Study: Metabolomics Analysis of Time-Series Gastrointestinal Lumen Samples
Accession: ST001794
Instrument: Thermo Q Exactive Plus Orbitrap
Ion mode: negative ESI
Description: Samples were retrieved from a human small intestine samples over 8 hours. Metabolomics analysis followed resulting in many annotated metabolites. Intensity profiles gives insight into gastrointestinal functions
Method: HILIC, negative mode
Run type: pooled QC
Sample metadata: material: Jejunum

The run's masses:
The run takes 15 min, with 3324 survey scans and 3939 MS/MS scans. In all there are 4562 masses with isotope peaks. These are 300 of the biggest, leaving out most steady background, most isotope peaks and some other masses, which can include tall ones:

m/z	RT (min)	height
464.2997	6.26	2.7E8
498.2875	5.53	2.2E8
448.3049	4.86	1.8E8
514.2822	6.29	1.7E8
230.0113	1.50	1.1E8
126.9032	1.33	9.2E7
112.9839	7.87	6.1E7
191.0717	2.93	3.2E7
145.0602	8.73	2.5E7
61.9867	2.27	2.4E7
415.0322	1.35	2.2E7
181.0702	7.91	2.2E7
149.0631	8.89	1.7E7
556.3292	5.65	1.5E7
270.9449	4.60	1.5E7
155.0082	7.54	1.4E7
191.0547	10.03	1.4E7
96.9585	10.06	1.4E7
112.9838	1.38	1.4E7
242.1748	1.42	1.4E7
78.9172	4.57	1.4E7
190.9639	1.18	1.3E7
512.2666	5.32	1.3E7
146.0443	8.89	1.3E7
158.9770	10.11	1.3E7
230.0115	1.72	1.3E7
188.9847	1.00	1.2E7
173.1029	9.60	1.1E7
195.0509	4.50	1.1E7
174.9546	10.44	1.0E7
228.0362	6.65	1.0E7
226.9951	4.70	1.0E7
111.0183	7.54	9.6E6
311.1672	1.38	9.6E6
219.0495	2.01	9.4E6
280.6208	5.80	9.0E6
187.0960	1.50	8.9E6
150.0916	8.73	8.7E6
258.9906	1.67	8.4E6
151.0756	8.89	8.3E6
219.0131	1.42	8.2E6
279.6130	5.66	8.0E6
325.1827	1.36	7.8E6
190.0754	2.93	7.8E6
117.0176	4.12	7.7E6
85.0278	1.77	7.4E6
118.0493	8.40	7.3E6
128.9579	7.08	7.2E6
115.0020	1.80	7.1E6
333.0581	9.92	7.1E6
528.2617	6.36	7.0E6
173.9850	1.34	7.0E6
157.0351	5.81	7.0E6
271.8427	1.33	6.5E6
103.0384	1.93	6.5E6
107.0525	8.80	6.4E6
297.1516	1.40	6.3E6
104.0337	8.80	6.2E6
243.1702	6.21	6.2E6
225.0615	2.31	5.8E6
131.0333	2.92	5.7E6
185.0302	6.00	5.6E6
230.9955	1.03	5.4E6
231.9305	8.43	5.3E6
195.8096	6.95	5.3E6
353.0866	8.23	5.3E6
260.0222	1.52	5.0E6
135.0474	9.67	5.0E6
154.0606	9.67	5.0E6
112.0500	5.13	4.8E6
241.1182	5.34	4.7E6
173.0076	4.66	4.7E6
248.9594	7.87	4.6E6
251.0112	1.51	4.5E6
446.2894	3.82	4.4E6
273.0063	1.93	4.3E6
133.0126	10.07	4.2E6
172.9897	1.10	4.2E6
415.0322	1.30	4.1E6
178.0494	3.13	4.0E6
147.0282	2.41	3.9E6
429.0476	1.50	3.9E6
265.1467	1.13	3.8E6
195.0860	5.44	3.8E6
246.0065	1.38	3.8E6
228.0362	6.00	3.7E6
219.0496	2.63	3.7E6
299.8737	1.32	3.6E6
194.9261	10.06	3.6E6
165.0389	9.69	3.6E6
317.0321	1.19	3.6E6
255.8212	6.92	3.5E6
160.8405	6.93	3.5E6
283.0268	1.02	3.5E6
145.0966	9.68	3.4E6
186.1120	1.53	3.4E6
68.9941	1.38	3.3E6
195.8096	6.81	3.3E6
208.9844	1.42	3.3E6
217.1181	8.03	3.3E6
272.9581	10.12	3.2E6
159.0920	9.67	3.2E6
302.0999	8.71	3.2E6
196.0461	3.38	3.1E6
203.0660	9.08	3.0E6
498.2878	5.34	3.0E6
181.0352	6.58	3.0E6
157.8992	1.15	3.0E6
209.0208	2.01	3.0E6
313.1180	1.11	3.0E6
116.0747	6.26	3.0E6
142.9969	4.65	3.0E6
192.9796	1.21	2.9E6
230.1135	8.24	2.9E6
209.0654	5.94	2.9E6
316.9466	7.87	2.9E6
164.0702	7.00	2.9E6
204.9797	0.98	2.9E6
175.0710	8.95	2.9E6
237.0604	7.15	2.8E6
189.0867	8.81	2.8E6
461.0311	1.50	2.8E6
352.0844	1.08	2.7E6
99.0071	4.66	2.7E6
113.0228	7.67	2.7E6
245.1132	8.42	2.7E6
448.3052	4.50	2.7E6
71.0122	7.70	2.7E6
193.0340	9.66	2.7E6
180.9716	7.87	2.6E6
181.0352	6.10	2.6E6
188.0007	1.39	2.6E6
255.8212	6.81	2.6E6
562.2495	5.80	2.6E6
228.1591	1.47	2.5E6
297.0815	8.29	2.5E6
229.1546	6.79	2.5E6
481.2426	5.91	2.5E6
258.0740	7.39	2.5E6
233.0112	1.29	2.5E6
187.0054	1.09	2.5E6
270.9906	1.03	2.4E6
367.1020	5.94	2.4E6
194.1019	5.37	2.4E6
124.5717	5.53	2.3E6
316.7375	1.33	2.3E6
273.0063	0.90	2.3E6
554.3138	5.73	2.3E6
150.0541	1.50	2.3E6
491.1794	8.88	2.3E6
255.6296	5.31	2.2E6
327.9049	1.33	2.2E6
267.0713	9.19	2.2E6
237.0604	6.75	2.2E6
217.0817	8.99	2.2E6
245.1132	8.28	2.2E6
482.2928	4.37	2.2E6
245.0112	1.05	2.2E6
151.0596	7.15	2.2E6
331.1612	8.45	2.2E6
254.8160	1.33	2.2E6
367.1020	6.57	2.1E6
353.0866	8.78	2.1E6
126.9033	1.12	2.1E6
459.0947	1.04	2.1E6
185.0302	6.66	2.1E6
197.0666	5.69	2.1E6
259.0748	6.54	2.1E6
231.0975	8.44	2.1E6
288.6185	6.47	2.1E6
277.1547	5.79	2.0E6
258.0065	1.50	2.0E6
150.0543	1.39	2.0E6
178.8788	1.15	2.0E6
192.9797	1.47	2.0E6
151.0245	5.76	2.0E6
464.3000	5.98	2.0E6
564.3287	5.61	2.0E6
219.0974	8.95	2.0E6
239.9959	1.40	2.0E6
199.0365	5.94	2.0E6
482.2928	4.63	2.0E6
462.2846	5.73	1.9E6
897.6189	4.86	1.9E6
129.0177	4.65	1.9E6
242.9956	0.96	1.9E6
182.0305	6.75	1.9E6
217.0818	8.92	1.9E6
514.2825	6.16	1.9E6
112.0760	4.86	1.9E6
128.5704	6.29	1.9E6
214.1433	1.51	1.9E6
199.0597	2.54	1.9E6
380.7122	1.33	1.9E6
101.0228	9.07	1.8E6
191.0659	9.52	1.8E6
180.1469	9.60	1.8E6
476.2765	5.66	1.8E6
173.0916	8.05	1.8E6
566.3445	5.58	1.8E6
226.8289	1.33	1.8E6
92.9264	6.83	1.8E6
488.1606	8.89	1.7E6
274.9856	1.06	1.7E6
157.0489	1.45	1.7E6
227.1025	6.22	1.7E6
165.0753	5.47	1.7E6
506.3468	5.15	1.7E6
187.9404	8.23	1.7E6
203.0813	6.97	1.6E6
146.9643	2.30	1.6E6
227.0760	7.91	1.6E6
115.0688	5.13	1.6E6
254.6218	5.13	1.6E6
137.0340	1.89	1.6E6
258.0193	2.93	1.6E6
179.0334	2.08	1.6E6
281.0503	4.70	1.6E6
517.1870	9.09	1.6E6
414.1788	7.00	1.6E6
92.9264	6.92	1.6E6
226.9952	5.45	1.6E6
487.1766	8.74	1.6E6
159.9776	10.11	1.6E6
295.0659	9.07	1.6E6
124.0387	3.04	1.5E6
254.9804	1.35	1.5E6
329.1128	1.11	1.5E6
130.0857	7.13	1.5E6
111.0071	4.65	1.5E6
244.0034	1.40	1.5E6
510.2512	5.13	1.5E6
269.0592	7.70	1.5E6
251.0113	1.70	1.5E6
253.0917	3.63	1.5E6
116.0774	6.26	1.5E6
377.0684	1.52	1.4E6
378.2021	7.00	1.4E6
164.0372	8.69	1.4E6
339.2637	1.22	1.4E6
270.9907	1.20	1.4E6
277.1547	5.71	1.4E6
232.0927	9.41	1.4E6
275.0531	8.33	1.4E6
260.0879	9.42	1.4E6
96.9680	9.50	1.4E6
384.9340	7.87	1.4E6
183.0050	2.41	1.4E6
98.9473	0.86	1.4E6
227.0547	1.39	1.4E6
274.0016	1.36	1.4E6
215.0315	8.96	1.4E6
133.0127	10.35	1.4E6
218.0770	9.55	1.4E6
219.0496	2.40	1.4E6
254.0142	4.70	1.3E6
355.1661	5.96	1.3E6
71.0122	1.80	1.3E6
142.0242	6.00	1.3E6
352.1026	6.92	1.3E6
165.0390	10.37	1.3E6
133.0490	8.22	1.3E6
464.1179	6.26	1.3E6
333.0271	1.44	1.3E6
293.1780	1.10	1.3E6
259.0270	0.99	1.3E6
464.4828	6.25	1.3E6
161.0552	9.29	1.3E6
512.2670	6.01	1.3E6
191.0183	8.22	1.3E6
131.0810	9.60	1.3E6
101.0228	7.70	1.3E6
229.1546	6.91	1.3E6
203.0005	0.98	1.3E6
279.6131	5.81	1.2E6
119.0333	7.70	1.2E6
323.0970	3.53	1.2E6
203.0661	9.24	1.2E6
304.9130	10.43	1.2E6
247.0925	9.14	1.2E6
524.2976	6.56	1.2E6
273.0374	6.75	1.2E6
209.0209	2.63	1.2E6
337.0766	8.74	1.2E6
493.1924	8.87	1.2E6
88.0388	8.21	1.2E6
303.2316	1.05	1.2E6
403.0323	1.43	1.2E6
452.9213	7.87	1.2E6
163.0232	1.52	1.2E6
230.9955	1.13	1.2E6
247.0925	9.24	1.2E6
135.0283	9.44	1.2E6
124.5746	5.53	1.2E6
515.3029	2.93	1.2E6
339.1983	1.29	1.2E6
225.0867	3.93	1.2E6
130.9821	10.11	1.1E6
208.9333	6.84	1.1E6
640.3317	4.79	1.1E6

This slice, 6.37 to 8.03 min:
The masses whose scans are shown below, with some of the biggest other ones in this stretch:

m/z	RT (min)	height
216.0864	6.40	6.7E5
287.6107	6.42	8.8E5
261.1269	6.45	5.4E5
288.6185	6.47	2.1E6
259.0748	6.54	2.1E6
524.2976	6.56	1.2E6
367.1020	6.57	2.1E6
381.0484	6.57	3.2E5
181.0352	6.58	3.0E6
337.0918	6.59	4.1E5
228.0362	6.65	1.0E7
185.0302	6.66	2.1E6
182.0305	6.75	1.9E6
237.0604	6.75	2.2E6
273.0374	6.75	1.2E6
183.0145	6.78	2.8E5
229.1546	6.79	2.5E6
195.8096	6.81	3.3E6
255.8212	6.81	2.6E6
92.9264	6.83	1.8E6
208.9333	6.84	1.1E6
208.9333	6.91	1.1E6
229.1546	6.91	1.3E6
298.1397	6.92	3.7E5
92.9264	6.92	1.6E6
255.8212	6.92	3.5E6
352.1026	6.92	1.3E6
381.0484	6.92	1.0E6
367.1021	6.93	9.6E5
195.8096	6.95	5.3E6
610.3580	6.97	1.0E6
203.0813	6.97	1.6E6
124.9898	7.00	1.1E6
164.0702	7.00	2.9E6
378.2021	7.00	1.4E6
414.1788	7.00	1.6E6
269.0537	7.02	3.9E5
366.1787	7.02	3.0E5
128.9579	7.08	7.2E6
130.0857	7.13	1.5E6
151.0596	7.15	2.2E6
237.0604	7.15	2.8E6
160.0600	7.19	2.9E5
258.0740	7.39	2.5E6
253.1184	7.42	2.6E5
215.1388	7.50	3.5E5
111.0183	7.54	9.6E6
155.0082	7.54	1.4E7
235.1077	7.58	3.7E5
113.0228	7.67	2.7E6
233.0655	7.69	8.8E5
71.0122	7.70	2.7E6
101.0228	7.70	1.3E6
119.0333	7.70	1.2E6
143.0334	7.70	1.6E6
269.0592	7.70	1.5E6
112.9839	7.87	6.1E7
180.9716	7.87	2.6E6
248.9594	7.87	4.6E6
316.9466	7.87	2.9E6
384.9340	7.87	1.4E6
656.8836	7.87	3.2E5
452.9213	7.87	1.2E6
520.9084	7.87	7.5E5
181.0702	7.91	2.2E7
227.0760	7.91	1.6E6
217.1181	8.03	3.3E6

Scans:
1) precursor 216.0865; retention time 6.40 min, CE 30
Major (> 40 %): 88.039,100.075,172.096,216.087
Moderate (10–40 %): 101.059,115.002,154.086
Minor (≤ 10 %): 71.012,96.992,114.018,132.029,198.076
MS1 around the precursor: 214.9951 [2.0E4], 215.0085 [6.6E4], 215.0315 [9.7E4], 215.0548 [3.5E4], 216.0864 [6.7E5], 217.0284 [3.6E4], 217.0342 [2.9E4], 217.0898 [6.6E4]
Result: Composition C9H14NO5-; not identified further. Class: Carboxylic acids and derivatives.
Fragment ions:
216.087: C9H14NO5- precursor
198.076: C9H12NO4- (H2O lost)
172.096: C8H14NO3- (CO2 lost)
154.086: C8H12NO2- (CH2O3 lost)
115.002: C4H3O4- (C5H11NO lost)
114.018: C4H4NO3- (C5H10O2 lost)
101.059: C5H9O2- (C4H5NO3 lost)
100.075: C5H10NO- (C4H4O4 lost)
96.992: C4HO3- (C5H13NO2 lost)
88.039: C3H6NO2- (C6H8O3 lost)
71.012: C3H3O2- (C6H11NO3 lost)

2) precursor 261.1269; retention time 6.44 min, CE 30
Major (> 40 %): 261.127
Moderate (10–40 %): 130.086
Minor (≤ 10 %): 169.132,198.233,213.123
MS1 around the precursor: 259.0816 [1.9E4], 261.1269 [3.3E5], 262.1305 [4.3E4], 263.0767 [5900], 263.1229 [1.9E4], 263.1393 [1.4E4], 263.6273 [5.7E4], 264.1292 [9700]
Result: C11H21N2O3S-; most likely C11H22N2O3S as [M-H]-. No structure assigned.
Structure candidates for C11H22N2O3S [M-H]-, most likely first:
methionylisoleucine, CCC(C)C(NC(=O)C(N)CCSC)C(=O)O 0.08
Met-Leu, CSCCC(N)C(=O)NC(CC(C)C)C(=O)O 0.06
none of these 0.86
Fragment ions:
261.127: C11H21N2O3S- precursor
213.123: C10H17N2O3- (CH4S lost)
169.132: C9H17N2O- (C2H4O2S lost)
130.086: C6H12NO2- (C5H9NOS lost)

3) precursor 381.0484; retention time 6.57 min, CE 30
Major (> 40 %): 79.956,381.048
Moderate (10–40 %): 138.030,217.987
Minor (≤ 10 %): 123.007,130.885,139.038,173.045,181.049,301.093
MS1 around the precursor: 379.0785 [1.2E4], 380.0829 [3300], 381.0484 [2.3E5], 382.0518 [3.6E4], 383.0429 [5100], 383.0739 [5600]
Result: C13H17O11S-; most likely C13H18O11S as [M-H]-. No structure assigned. Class: Organic sulfuric acids and derivatives.
Structure candidates for C13H18O11S [M-H]-, most likely first:
COc1cc(OC2OC(CO)C(O)C(O)C2O)ccc1OS(=O)(=O)O (in silico) 0.13
none of these 0.87
Fragment ions:
381.048: C13H17O11S- precursor
181.049: C9H9O4- (C4H8O7S lost)
173.045: C7H9O5-
139.038: C7H7O3-

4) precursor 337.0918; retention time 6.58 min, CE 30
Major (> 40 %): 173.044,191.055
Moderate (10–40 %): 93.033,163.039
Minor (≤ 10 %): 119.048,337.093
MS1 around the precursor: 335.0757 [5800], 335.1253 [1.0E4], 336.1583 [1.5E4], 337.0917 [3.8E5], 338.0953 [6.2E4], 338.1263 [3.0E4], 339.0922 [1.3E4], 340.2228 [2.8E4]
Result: [M-H]- of 4-P-Coumaroylquinic acid (C16H18O8); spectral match. O=C(C=Cc1ccc(O)cc1)OC1C(O)CC(O)(C(=O)O)CC1O Ambiguous: 1,3,4-trihydroxy-5-[(E)-3-(4-hydroxyphenyl)prop-2-enoyl]oxycyclohexane-1-carboxylic acid (O=C(C=Cc1ccc(O)cc1)OC1CC(O)(C(=O)O)CC(O)C1O) fits too. Belongs to Organic oxygen compounds / Organooxygen compounds.
Fragment ions:
191.055: C7H11O6- (C9H6O2 lost)
173.044: C7H9O5- (C9H8O3 lost)
163.039: C9H7O3- (C7H10O5 lost)
119.048: C8H7O-
93.033: C6H5O-

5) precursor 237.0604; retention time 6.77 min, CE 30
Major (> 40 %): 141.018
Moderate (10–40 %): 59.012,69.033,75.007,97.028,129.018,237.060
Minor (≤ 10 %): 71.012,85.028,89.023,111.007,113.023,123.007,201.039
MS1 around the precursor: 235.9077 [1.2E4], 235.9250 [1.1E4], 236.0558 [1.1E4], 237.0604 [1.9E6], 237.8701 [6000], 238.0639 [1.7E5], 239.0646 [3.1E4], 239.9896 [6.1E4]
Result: Composition C8H13O8-; not identified further.
Fragment ions:
237.060: C8H13O8- precursor
201.039: C8H9O6- (2 H2O lost)
141.018: C6H5O4-
129.018: C5H5O4- (C3H8O4 lost)
111.007: C5H3O3-
97.028: C5H5O2- (C3H8O6 lost)
89.023: C3H5O3- (C5H8O5 lost)
75.007: C2H3O3- (C6H10O5 lost)
71.012: C3H3O2- (C5H10O6 lost)
69.033: C4H5O- (C4H8O7 lost)
59.012: C2H3O2- (C6H10O6 lost)

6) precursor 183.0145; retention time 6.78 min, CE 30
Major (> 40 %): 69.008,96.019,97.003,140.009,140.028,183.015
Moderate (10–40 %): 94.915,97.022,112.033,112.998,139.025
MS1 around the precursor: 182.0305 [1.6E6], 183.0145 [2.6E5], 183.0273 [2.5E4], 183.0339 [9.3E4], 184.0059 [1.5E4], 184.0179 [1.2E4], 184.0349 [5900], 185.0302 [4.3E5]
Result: C5H3N4O4-; most likely C5H4N4O4 as [M-H]-. No structure assigned.
Fragment ions:
183.015: C5H3N4O4- precursor
140.009: C4H2N3O3- (HNCO lost)
139.025: C4H3N4O2- (CO2 lost)
112.998: C3HN2O3- (C2H2N2O lost)
97.003: C3HN2O2- (C2H2N2O2 lost)
96.019: C3H2N3O- (C2HNO3 lost)
69.008: C2HN2O- (C3H2N2O3 lost)

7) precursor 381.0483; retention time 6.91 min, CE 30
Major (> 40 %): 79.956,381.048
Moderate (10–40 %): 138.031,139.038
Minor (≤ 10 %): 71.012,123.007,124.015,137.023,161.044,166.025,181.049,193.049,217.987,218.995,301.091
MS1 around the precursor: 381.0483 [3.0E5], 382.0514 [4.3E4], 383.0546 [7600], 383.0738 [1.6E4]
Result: C13H17O11S-; most likely C13H18O11S as [M-H]-. No structure assigned. Class: Organic sulfuric acids and derivatives.
Structure candidates for C13H18O11S [M-H]-, most likely first:
COc1cc(OC2OC(CO)C(O)C(O)C2O)ccc1OS(=O)(=O)O (in silico) 0.13
none of these 0.87
Fragment ions:
381.048: C13H17O11S- precursor
301.091: C13H17O8- (SO3 lost)
181.049: C9H9O4- (C4H8O7S lost)
161.044: C6H9O5-
139.038: C7H7O3-
71.012: C3H3O2-

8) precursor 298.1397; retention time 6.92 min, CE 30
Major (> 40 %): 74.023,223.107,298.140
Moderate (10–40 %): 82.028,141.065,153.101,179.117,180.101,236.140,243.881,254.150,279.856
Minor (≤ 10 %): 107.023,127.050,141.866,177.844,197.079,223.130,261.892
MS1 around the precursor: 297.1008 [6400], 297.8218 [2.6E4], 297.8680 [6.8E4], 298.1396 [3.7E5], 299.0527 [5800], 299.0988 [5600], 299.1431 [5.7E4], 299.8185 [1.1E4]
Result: C13H20N3O5-; most likely C13H21N3O5 as [M-H]-. No structure assigned.
Structure candidates for C13H21N3O5 [M-H]-, most likely first:
CCC(C)C(NC(=O)C1CCC(=O)N1)C(=O)NCC(=O)O (in silico) 0.13
none of these 0.87
Fragment ions:
298.140: C13H20N3O5- precursor
254.150: C12H20N3O3- (CO2 lost)
236.140: C12H18N3O2- (CH2O3 lost)
223.107: C11H15N2O3- (C2H5NO2 lost)
197.079: C10H13O4- (C3H7N3O lost)
180.101: C10H14NO2- (C3H6N2O3 lost)
179.117: C10H15N2O- (C3H5NO4 lost)
153.101: C8H13N2O- (C5H7NO4 lost)
141.065: C6H9N2O2- (C7H11NO3 lost)
82.028: C4H4NO-
74.023: C2H4NO2-

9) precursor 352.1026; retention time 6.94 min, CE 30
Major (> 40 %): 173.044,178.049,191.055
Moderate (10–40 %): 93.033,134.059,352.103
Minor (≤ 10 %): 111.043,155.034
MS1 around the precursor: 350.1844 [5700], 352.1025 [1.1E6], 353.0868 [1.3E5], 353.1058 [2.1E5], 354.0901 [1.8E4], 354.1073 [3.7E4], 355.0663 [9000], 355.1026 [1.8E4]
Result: Composition C16H18NO8-; not identified further.
Fragment ions:
352.103: C16H18NO8- precursor
191.055: C7H11O6- (C9H7NO2 lost)
178.049: C9H8NO3- (C7H10O5 lost)
173.044: C7H9O5- (C9H9NO3 lost)
155.034: C7H7O4- (C9H11NO4 lost)
134.059: C8H8NO-
93.033: C6H5O-

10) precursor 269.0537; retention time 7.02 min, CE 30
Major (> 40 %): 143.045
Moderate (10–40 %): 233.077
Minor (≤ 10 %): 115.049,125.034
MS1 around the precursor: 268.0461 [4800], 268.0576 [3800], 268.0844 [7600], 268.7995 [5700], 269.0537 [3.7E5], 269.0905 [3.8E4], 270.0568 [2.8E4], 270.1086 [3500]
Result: C8H14ClN2O6-; most likely C8H14N2O6 as [M+Cl]-. No structure assigned.
Structure candidates for C8H14N2O6 [M+Cl]-, most likely first:
O=CNCC(=O)NC1OC(CO)C(O)C1O 0.25
O=CNCC(=O)NC1OCC(O)C(O)C1O (in silico) 0.10
NC(=O)CN(C=O)C1OC(CO)C(O)C1O 0.06
none of these 0.59
Fragment ions:
233.077: C8H13N2O6- (HCl lost)
143.045: C5H7N2O3- (C3H7ClO3 lost)
125.034: C5H5N2O2-

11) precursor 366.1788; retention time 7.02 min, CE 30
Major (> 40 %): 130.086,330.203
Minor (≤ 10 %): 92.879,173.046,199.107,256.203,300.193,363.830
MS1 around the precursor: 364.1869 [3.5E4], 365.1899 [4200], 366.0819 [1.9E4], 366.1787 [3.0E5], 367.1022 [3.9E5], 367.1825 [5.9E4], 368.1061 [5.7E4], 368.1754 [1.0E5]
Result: C15H29ClN3O5-; most likely C15H29N3O5 as [M+Cl]-. No structure assigned.
Structure candidates for C15H29N3O5 [M+Cl]-, most likely first:
Ser-Ile-Leu, CCC(C)C(NC(=O)C(N)CO)C(=O)NC(CC(C)C)C(=O)O 0.08
Ser-Leu-Leu, CC(C)CC(NC(=O)C(CC(C)C)NC(=O)C(N)CO)C(=O)O 0.05
none of these 0.87
Fragment ions:
330.203: C15H28N3O5- (HCl lost)
199.107: C9H15N2O3- (C6H14ClNO2 lost)
173.046: C7H10ClN2O- (C8H19NO4 lost)
130.086: C6H12NO2-

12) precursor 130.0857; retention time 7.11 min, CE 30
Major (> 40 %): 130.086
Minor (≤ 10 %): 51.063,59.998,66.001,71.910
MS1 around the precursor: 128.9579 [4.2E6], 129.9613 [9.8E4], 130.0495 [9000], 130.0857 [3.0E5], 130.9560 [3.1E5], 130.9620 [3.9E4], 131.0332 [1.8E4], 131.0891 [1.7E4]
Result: Ion formula probably C6H12NO2-.

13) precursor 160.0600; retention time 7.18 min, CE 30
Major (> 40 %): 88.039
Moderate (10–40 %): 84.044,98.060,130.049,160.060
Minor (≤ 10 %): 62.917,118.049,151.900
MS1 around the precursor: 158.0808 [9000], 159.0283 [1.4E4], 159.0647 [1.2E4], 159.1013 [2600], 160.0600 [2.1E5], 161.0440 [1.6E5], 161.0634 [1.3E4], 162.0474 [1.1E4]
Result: C6H10NO4-; most likely C6H11NO4 as [M-H]-. No structure assigned.
Structure candidates for C6H11NO4 [M-H]-, most likely first:
2-acetamido-3-hydroxy-2-methylpropanoic acid, CC(=O)NC(C)(CO)C(=O)O 0.25
2-[acetyl(methyl)amino]-3-hydroxypropanoic acid, CC(=O)N(C)C(CO)C(=O)O 0.05
none of these 0.70
Fragment ions:
160.060: C6H10NO4- precursor
130.049: C5H8NO3- (CH2O lost)
118.049: C4H8NO3- (C2H2O lost)
98.060: C5H8NO- (CH2O3 lost)
88.039: C3H6NO2- (C3H4O2 lost)
84.044: C4H6NO- (C2H4O3 lost)

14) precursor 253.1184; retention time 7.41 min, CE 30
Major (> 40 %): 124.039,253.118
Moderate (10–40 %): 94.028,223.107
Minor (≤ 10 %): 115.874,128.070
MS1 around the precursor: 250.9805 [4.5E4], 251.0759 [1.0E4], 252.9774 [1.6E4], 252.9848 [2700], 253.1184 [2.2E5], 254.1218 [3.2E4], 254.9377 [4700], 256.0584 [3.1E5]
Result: C12H17N2O4-; most likely C12H18N2O4 as [M-H]-. No structure assigned.
Structure candidates for C12H18N2O4 [M-H]-, most likely first:
pyrraline, NC(CCCCn1c(C=O)ccc1CO)C(=O)O 0.23
Pyridosine, Cc1cc(=O)c(O)cn1CCCCC(N)C(=O)O 0.06
NC(CCCC[n+]1cc([O-])cc(CO)c1)C(=O)O 0.03
CCCCC(Nn1c(C=O)ccc1CO)C(=O)O 0.03
none of these 0.65
Fragment ions:
253.118: C12H17N2O4- precursor
223.107: C11H15N2O3- (CH2O lost)
128.070: C6H10NO2- (C6H7NO2 lost)
124.039: C6H6NO2- (C6H11NO2 lost)
94.028: C5H4NO- (C7H13NO3 lost)

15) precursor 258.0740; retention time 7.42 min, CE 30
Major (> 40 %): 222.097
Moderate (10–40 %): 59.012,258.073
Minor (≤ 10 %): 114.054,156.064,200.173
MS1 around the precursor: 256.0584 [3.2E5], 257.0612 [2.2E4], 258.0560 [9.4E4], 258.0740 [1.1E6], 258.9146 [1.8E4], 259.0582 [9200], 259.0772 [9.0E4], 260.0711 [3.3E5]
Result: C8H17ClNO6-; most likely C8H17NO6 as [M+Cl]-. No structure assigned.
Structure candidates for C8H17NO6 [M+Cl]-, most likely first:
N-(1,3,4,5,6-pentahydroxyhexan-2-yl)acetamide, CC(=O)NC(CO)C(O)C(O)C(O)CO 0.23
none of these 0.77
Fragment ions:
258.073: C8H17ClNO6- precursor
222.097: C8H16NO6- (HCl lost)
114.054: C5H8NO2-
59.012: C2H3O2- (C6H14ClNO4 lost)

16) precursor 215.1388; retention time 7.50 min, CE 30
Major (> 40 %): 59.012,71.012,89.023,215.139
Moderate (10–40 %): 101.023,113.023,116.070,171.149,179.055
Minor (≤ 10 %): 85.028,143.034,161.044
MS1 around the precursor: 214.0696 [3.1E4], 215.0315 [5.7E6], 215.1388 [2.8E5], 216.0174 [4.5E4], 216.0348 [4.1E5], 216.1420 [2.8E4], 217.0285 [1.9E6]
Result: C10H19N2O3-; most likely C10H20N2O3 as [M-H]-. No structure assigned. Class: Carboxylic acids and derivatives.
Structure candidates for C10H20N2O3 [M-H]-, most likely first:
Valylvaline, CC(C)C(N)C(=O)NC(C(=O)O)C(C)C 0.15
none of these 0.85
Fragment ions:
215.139: C10H19N2O3- precursor
171.149: C9H19N2O- (CO2 lost)
116.070: C5H10NO2- (C5H9NO lost)
113.023: C5H5O3- (C5H14N2 lost)
101.023: C4H5O3- (C6H14N2 lost)
89.023: C3H5O3- (C7H14N2 lost)
71.012: C3H3O2- (C7H16N2O lost)
59.012: C2H3O2- (C8H16N2O lost)

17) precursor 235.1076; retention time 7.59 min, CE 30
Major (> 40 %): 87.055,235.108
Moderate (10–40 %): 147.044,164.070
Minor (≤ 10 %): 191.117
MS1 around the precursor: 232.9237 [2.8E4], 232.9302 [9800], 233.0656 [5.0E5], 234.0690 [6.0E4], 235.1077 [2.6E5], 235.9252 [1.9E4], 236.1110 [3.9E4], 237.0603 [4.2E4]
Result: Composition C12H15N2O3-; not identified further. Class: Carboxylic acids and derivatives.
Fragment ions:
235.108: C12H15N2O3- precursor
191.117: C11H15N2O- (CO2 lost)
164.070: C9H10NO2- (C3H5NO lost)
147.044: C9H7O2- (C3H8N2O lost)
87.055: C3H7N2O- (C9H8O2 lost)

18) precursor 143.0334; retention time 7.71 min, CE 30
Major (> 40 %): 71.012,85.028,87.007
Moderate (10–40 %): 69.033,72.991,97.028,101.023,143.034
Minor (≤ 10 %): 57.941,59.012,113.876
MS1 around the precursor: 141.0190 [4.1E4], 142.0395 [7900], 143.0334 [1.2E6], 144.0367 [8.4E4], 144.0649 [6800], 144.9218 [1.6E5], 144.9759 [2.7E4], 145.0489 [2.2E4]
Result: Composition C6H7O4-; not identified further.
Fragment ions:
143.034: C6H7O4- precursor
101.023: C4H5O3- (C2H2O lost)
97.028: C5H5O2- (CH2O2 lost)
87.007: C3H3O3- (C3H4O lost)
85.028: C4H5O2- (C2H2O2 lost)
72.991: C2HO3- (C4H6O lost)
71.012: C3H3O2- (C3H4O2 lost)
69.033: C4H5O- (C2H2O3 lost)
59.012: C2H3O2- (C4H4O2 lost)

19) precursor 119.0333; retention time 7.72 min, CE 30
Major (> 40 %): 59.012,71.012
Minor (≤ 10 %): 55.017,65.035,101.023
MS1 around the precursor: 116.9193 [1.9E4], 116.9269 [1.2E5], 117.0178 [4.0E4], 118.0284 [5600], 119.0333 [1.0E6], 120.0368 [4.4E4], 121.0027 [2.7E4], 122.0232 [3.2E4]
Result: Ion formula probably C4H7O4-.
Fragment ions:
101.023: C4H5O3- (H2O lost)
71.012: C3H3O2- (CH4O2 lost)
59.012: C2H3O2- (C2H4O2 lost)
55.017: C3H3O- (CH2O2 + H2O lost)

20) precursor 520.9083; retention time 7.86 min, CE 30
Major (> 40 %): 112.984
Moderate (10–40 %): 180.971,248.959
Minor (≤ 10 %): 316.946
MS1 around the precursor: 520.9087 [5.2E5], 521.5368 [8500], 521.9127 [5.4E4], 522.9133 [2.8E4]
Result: Reads as inorganic or metal-containing ion.

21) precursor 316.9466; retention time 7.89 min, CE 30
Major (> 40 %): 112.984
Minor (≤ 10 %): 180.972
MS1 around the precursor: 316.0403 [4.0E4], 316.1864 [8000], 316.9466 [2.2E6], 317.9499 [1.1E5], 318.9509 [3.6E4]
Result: Probably not a sample metabolite as such: salt cluster ion, C5HO6F6Na2-.

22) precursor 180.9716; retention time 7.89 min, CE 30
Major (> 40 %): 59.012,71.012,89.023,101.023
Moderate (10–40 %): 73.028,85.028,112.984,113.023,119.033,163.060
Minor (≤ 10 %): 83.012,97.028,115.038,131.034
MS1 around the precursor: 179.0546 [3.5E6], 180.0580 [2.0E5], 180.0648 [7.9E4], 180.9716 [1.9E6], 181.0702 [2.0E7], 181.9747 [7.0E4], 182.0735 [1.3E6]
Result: Tentative formulas, best first: C4H6O4PS-, score 0.27. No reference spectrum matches. The spectrum may be mixed.

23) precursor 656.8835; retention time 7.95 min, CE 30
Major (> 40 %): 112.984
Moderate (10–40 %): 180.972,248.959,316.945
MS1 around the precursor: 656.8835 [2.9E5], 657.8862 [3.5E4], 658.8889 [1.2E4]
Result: Reads as inorganic or metal-containing ion.

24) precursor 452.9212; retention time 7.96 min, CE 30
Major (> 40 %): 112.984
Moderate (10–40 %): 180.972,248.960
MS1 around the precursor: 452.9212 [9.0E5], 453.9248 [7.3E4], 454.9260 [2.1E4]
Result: Reads as inorganic or metal-containing ion.

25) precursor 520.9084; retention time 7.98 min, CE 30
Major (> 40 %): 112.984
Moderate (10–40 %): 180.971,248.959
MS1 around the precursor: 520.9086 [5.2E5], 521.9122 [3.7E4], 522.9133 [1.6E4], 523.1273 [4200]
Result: Reads as inorganic or metal-containing ion.

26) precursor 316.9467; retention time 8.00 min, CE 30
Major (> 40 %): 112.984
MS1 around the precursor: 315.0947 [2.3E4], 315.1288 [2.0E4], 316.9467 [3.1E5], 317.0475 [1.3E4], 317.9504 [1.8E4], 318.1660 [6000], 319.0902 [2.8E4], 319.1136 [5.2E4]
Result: Probably not a sample metabolite as such: salt cluster ion, C5H5O10Na4-.

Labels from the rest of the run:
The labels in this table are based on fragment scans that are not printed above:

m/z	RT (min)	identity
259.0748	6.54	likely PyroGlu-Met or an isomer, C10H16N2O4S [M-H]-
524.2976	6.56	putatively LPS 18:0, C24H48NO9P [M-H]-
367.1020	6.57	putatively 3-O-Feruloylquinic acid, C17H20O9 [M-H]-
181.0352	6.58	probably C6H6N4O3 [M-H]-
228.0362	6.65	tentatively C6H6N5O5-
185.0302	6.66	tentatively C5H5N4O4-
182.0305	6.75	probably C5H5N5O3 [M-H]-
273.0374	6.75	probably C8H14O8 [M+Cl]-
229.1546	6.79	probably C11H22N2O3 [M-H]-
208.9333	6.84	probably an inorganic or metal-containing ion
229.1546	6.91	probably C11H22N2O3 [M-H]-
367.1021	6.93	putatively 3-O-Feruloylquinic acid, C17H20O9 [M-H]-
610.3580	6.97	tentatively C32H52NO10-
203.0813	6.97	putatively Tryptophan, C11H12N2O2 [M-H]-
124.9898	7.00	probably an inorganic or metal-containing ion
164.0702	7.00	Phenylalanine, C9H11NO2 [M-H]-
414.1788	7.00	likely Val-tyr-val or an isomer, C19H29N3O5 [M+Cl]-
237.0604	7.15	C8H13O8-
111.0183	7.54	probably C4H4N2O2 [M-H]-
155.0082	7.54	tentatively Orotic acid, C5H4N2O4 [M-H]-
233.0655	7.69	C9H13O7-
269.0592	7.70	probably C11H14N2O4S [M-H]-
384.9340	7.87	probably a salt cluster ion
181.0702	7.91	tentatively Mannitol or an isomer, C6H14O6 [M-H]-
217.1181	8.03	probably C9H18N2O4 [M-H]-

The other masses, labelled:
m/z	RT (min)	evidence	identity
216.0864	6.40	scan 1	C9H14NO5-
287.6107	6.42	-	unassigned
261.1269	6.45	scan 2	probably C11H22N2O3S [M-H]-
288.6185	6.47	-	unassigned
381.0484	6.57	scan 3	probably C13H18O11S [M-H]-
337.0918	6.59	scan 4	putatively 4-P-Coumaroylquinic acid or an isomer, C16H18O8 [M-H]-
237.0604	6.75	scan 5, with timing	probably [M-H]- of the molecule that gives 273.0374 (C8H14O8)
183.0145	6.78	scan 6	probably C5H4N4O4 [M-H]-
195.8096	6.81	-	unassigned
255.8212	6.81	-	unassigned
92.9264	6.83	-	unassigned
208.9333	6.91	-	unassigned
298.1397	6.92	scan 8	probably C13H21N3O5 [M-H]-
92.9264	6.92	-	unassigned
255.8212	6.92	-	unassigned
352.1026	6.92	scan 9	C16H18NO8-
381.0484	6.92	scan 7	probably C13H18O11S [M-H]-
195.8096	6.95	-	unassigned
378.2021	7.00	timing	probably [M-H]- of the molecule that gives 414.1788 (likely Val-tyr-val or an isomer)
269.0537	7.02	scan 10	probably C8H14N2O6 [M+Cl]-
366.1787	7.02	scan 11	probably C15H29N3O5 [M+Cl]-
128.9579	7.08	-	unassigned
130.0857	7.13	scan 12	tentatively C6H12NO2-
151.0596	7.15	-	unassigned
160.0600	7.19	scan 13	probably C6H11NO4 [M-H]-
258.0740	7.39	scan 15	probably C8H17NO6 [M+Cl]-
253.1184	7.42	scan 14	probably C12H18N2O4 [M-H]-
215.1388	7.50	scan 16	probably C10H20N2O3 [M-H]-
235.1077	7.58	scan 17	C12H15N2O3-
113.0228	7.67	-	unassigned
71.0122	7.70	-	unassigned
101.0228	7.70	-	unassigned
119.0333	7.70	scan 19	tentatively C4H7O4-
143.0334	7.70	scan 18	C6H7O4-
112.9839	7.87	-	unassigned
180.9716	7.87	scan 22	unassigned
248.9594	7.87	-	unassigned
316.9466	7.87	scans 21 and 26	probably a salt cluster ion
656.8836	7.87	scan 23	probably an inorganic or metal-containing ion
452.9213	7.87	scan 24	probably an inorganic or metal-containing ion
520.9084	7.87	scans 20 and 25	probably an inorganic or metal-containing ion
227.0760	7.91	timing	probably [M+HCOO]- of the molecule that gives 181.0702 (tentatively Mannitol or an isomer)

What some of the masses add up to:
- At 6.75 min, 2 masses probably come from one molecule, C8H14O8: 273.0374 [M+Cl]- and 237.0604 [M-H]-.
- At 7.00 min, 2 masses probably come from one molecule, likely Val-tyr-val or an isomer (C19H29N3O5): 414.1788 [M+Cl]- and 378.2021 [M-H]-.
- At 7.91 min, 2 masses probably come from one molecule, tentatively Mannitol or an isomer (C6H14O6): 181.0702 [M-H]- and 227.0760 [M+HCOO]-.